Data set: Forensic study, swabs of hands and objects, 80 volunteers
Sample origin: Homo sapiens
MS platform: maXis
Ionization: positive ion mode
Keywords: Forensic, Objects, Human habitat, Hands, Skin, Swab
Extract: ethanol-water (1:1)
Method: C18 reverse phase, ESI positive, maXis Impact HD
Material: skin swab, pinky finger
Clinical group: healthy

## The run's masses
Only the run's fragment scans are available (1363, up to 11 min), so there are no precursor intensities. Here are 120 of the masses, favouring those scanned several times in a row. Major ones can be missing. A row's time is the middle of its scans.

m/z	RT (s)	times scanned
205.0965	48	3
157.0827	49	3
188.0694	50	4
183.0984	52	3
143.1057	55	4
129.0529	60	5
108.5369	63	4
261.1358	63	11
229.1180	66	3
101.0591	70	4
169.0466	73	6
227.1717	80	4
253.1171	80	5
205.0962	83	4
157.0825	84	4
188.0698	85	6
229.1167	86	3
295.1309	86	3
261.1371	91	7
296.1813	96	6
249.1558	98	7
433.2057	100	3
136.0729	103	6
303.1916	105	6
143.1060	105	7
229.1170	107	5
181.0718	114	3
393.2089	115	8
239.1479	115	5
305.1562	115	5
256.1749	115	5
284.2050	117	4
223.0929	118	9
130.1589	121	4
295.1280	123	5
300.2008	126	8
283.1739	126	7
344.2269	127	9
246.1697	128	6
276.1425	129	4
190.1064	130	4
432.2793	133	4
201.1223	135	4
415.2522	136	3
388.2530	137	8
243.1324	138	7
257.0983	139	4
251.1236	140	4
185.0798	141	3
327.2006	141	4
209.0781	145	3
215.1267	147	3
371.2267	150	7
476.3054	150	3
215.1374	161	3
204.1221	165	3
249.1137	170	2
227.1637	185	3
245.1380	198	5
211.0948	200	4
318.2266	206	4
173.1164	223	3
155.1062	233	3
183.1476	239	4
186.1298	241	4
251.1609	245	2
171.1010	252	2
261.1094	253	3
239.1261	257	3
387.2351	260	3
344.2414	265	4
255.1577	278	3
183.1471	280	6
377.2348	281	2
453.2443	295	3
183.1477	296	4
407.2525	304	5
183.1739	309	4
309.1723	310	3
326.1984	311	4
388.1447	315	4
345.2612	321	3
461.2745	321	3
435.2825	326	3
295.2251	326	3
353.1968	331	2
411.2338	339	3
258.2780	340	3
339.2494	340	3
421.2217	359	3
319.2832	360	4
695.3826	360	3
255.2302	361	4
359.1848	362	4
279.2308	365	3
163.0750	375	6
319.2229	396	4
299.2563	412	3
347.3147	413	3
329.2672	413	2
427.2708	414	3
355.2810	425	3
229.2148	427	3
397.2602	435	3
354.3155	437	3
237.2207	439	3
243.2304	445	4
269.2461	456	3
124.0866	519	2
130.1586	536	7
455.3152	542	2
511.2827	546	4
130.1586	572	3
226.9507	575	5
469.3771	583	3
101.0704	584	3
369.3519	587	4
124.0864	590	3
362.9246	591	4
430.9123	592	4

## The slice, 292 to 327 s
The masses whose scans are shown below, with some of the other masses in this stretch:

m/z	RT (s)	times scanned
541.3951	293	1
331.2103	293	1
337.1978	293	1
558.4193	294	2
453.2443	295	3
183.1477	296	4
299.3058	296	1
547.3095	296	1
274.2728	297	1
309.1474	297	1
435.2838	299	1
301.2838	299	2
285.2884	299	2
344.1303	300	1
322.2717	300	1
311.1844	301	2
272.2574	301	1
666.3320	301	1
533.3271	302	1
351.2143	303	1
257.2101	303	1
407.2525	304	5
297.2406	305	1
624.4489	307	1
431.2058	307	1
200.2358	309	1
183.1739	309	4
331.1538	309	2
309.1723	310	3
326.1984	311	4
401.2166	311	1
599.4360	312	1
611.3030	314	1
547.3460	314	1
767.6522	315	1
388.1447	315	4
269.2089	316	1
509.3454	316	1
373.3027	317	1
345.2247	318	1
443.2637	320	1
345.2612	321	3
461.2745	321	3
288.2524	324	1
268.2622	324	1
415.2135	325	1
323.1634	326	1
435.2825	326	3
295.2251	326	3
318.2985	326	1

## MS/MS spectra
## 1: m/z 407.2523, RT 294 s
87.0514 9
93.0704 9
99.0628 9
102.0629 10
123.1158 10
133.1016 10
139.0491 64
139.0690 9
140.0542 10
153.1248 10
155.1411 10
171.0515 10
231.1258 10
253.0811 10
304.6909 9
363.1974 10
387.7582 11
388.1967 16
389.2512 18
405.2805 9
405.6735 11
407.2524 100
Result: By mass alone: 133.1016 C10H13+, 123.1158 C9H15+, 93.0704 C7H9+.

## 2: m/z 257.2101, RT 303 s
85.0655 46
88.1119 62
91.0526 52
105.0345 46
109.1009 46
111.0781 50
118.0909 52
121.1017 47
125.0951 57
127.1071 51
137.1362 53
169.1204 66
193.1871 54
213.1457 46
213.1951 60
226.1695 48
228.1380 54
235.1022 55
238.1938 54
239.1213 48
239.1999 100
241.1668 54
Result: Composition C15H29O3+; not identified further. Some main peaks are unassigned, so the spectrum may be mixed.

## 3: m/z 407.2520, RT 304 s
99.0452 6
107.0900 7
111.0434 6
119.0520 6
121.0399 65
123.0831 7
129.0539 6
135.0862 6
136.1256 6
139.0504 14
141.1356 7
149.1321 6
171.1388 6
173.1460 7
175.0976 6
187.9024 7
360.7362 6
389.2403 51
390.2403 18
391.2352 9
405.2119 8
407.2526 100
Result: Losses from the precursor: H2O to 389.2403. Tentative formulas, best first: C22H35N2O5+ 0.64. If right, neutral C22H34N2O5, [M+H]+. Under C22H35N2O5+: assigned ions: 389.2403 C22H33N2O4+, 149.1321 C11H17+, 139.0504 C6H7N2O2+, 129.0539 C6H9O3+, 121.0399 C6H5N2O+, 111.0434 C6H7O2+.

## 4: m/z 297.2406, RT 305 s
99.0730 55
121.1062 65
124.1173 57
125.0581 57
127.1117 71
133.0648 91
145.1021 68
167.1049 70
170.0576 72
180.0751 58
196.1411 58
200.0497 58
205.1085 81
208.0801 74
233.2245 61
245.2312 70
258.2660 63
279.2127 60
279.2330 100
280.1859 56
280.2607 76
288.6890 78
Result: Best ion formula, uncertain: C18H33O3+. Some main peaks are unassigned, so the spectrum may be mixed.

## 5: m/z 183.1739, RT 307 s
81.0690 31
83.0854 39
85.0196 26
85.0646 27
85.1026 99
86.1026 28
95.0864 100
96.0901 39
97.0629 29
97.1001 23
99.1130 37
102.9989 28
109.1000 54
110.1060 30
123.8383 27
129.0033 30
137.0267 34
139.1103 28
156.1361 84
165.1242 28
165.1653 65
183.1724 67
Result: Likely formula C12H22O ([M+H]+, ion C12H23O+).

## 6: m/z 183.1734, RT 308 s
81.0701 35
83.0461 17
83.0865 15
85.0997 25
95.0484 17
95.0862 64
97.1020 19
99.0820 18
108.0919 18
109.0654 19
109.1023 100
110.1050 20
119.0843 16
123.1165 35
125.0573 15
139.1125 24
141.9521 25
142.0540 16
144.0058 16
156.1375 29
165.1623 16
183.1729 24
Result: Likely formula C12H22O ([M+H]+, ion C12H23O+).

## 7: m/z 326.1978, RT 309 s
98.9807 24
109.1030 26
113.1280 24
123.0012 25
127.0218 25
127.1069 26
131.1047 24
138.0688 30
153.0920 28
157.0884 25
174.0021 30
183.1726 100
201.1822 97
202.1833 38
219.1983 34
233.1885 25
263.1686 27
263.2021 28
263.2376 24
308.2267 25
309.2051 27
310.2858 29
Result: Best ion formula, uncertain: C14H32NO5S+. This ion alone may not settle the call. Some main peaks are unassigned, so the spectrum may be mixed.

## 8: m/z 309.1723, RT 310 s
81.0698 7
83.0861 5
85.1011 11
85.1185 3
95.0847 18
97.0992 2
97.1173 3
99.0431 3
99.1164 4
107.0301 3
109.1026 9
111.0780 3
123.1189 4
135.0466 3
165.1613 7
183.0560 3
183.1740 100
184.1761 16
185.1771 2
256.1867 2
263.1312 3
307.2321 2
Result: Likely formula C14H28O5S ([M+H]+, ion C14H29O5S+).
Chance of each structure for C14H28O5S [M+H]+: 2-dodecanoyloxyethanesulfonic acid, CCCCCCCCCCCC(=O)OCCS(=O)(=O)O, p=43%; something else, p=57%
Peaks: 81.0698 C6H9+; 83.0861 C6H11+; 85.1011 C6H13+; 95.0847 C7H11+; 99.1164 C7H15+; 183.1740 C12H23O+

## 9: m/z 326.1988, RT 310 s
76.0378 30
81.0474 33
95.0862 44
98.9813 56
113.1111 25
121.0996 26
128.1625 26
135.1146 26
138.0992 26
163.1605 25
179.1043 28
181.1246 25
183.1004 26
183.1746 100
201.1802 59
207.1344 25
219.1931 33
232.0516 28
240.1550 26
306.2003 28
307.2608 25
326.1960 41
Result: Elutes with scan 8, and the two masses fit one molecule, C14H28O5S, as [M+H]+ there and [M+NH4]+ here. So this ion is probably C14H32NO5S+.

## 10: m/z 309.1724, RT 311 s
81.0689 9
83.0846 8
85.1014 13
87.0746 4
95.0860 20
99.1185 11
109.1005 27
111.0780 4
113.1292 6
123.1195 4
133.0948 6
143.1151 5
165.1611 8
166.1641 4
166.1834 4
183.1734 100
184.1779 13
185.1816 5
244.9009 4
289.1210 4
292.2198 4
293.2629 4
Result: By mass alone: 109.1005 C8H13+, 95.0860 C7H11+, 85.1014 C6H13+, 83.0846 C6H11+. Tentative formulas, best first: C14H29O5S+ 0.45.

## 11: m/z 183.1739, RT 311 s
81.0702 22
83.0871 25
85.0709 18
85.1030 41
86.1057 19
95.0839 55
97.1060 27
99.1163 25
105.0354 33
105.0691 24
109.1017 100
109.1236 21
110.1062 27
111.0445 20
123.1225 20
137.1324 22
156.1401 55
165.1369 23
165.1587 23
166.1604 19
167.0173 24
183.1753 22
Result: Likely formula C12H22O ([M+H]+, ion C12H23O+). Some main peaks are unassigned, so the spectrum may be mixed.

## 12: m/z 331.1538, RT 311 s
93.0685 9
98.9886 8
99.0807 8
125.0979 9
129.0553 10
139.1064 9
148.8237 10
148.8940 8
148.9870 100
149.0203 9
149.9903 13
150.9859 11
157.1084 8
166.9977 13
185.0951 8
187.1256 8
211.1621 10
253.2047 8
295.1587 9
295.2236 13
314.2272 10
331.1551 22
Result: Comes out with scan 8, and the two masses fit one molecule, C14H28O5S, as [M+H]+ there and [M+Na]+ here. The ion is then C14H28NaO5S+.
Chance of each structure for C14H28O5S [M+Na]+: 2-dodecanoyloxyethanesulfonic acid, CCCCCCCCCCCC(=O)OCCS(=O)(=O)O, p=38%; something else, p=62%
Peaks: 93.0685 C7H9+; 98.9886 C4H3OS+; 99.0807 C6H11O+; 129.0553 C6H9O3+; 148.9870 C2H6NaO4S+; 331.1551 precursor

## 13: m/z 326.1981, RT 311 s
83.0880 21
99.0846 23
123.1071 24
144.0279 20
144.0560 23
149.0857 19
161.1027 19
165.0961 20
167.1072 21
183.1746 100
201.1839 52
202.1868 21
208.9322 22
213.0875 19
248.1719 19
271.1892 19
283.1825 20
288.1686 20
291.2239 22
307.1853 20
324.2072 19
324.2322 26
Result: Elutes with scan 8, and the two masses fit one molecule, C14H28O5S, as [M+H]+ there and [M+NH4]+ here. The ion is then C14H32NO5S+.

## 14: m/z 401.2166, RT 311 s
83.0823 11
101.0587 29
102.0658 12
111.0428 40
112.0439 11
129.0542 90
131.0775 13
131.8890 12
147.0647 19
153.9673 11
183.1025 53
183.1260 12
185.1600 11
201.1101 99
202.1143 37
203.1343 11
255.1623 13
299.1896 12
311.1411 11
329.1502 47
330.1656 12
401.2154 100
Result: Best ion formula, uncertain: C20H33O8+.

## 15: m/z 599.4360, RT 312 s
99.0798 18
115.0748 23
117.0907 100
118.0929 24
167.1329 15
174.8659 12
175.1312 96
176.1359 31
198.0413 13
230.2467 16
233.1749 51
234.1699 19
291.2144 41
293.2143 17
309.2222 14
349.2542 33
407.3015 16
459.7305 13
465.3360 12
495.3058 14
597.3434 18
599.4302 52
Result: Tentatively PPG (10), CC(O)COC(C)COC(C)COC(C)COC(C)COC(C)COC(C)COC(C)COC(C)COC(C)CO (C30H62O11, [M+H]+).

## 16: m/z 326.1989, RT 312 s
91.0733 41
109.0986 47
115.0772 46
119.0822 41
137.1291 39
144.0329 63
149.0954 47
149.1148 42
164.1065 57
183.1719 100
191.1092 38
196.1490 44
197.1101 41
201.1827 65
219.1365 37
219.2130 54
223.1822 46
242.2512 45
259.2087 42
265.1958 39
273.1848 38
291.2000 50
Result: Elutes with scan 8, and together they fit one molecule, C14H28O5S, as [M+H]+ there and [M+NH4]+ here. So this ion is probably C14H32NO5S+.

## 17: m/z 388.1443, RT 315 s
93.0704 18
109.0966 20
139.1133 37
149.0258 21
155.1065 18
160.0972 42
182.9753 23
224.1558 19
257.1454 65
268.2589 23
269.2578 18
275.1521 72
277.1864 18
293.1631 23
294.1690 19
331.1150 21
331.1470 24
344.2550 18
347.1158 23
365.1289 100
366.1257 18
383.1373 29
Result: By mass alone: 160.0972 C7H14NO3+, 93.0704 C7H9+.

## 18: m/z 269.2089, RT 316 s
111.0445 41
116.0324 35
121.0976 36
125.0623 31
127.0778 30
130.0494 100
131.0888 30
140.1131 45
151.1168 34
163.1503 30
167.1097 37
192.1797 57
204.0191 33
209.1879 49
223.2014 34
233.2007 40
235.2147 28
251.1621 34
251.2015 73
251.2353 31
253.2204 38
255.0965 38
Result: Losses from the precursor: C2H4O2 to 209.1879.

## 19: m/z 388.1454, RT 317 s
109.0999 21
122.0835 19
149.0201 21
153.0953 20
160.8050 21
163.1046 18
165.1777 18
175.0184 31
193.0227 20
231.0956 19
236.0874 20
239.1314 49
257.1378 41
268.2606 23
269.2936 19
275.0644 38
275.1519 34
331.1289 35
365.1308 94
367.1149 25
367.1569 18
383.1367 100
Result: Unknown.

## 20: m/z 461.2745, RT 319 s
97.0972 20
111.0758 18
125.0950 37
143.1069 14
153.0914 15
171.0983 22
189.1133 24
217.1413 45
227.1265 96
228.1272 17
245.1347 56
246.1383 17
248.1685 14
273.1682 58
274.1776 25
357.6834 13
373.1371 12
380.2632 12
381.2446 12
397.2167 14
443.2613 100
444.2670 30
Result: Likely formula C23H40O9 ([M+H]+, ion C23H41O9+).

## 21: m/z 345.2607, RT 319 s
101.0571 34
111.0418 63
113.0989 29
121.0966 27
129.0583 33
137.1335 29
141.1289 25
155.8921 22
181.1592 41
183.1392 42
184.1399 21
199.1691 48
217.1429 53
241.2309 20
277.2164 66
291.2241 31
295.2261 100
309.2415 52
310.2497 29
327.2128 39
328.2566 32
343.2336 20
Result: Best ion formula, uncertain: C19H37O5+. This scan alone may not settle the call. Some main peaks are unassigned, so the spectrum may be mixed.

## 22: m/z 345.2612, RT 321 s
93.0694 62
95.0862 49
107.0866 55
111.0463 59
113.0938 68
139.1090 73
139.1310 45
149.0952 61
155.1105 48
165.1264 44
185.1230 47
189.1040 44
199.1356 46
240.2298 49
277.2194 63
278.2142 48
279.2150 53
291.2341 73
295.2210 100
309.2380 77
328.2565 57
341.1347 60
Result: Best ion formula, uncertain: C19H37O5+. Some main peaks are unassigned, so the spectrum may be mixed.

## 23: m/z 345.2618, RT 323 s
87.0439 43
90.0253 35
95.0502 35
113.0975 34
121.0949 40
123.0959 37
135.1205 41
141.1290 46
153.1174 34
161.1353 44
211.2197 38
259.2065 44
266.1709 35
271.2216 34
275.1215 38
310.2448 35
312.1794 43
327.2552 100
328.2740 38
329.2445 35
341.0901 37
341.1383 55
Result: Best ion formula, uncertain: C19H37O5+. Some main peaks are unassigned, so the spectrum may be mixed.

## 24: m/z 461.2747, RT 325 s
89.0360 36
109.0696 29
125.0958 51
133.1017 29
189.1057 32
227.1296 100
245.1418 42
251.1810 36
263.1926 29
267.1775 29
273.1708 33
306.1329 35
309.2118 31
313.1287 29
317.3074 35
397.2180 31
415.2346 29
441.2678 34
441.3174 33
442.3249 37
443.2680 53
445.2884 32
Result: Best ion formula, uncertain: C23H41O9+. This scan alone may not settle the call. Some main peaks are unassigned, so the spectrum may be mixed.

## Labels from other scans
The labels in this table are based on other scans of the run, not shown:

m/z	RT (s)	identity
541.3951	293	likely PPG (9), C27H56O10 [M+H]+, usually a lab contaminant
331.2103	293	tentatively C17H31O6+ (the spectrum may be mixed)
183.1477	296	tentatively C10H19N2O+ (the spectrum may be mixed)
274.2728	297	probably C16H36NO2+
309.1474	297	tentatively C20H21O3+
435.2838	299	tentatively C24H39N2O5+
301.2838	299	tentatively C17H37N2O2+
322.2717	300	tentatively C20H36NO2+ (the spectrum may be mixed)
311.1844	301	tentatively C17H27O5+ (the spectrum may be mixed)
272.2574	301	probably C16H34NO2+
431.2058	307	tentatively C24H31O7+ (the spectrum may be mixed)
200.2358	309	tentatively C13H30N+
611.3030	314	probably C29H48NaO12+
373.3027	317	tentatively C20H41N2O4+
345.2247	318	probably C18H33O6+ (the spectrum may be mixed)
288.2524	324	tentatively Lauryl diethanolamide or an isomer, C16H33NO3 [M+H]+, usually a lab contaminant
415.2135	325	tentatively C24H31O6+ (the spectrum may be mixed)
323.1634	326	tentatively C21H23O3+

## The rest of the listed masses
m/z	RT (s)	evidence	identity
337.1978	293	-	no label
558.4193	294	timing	probably [M+NH4]+ of the molecule that gives 541.3951 (likely PPG (9)), usually a lab contaminant
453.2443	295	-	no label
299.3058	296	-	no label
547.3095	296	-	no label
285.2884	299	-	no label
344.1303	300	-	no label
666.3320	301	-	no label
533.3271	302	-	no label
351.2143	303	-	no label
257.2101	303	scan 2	probably C15H29O3+ (the spectrum may be mixed)
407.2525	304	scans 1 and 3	no label
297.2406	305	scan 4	tentatively C18H33O3+ (the spectrum may be mixed)
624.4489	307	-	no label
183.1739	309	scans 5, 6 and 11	probably C12H22O [M+H]+
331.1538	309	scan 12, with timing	probably [M+Na]+ of the molecule that gives 309.1723 (C14H28O5S)
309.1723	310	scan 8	probably C14H28O5S [M+H]+
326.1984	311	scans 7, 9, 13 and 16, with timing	probably [M+NH4]+ of the molecule that gives 309.1723 (C14H28O5S)
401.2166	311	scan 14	tentatively C20H33O8+
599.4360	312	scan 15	tentatively PPG (10), C30H62O11 [M+H]+, usually a lab contaminant
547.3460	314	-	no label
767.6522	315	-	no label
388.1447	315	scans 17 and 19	no label
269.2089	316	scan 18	no label
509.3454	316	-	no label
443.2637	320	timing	probably [M+H-H2O]+ of the molecule that gives 461.2745 (C23H40O9)
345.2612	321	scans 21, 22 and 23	tentatively C19H37O5+ (the spectrum may be mixed)
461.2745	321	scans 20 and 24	probably C23H40O9 [M+H]+
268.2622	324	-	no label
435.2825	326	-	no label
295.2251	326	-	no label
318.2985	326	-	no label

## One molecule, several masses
- At 293 s, 2 masses probably come from one molecule, likely PPG (9) (C27H56O10), usually a lab contaminant: 541.3951 [M+H]+ and 558.4193 [M+NH4]+.
- At 310 s, 3 masses probably come from one molecule, C14H28O5S: 309.1723 [M+H]+, 331.1538 [M+Na]+ and 326.1984 [M+NH4]+.
- At 321 s, 2 masses probably come from one molecule, C23H40O9: 461.2745 [M+H]+ and 443.2637 [M+H-H2O]+.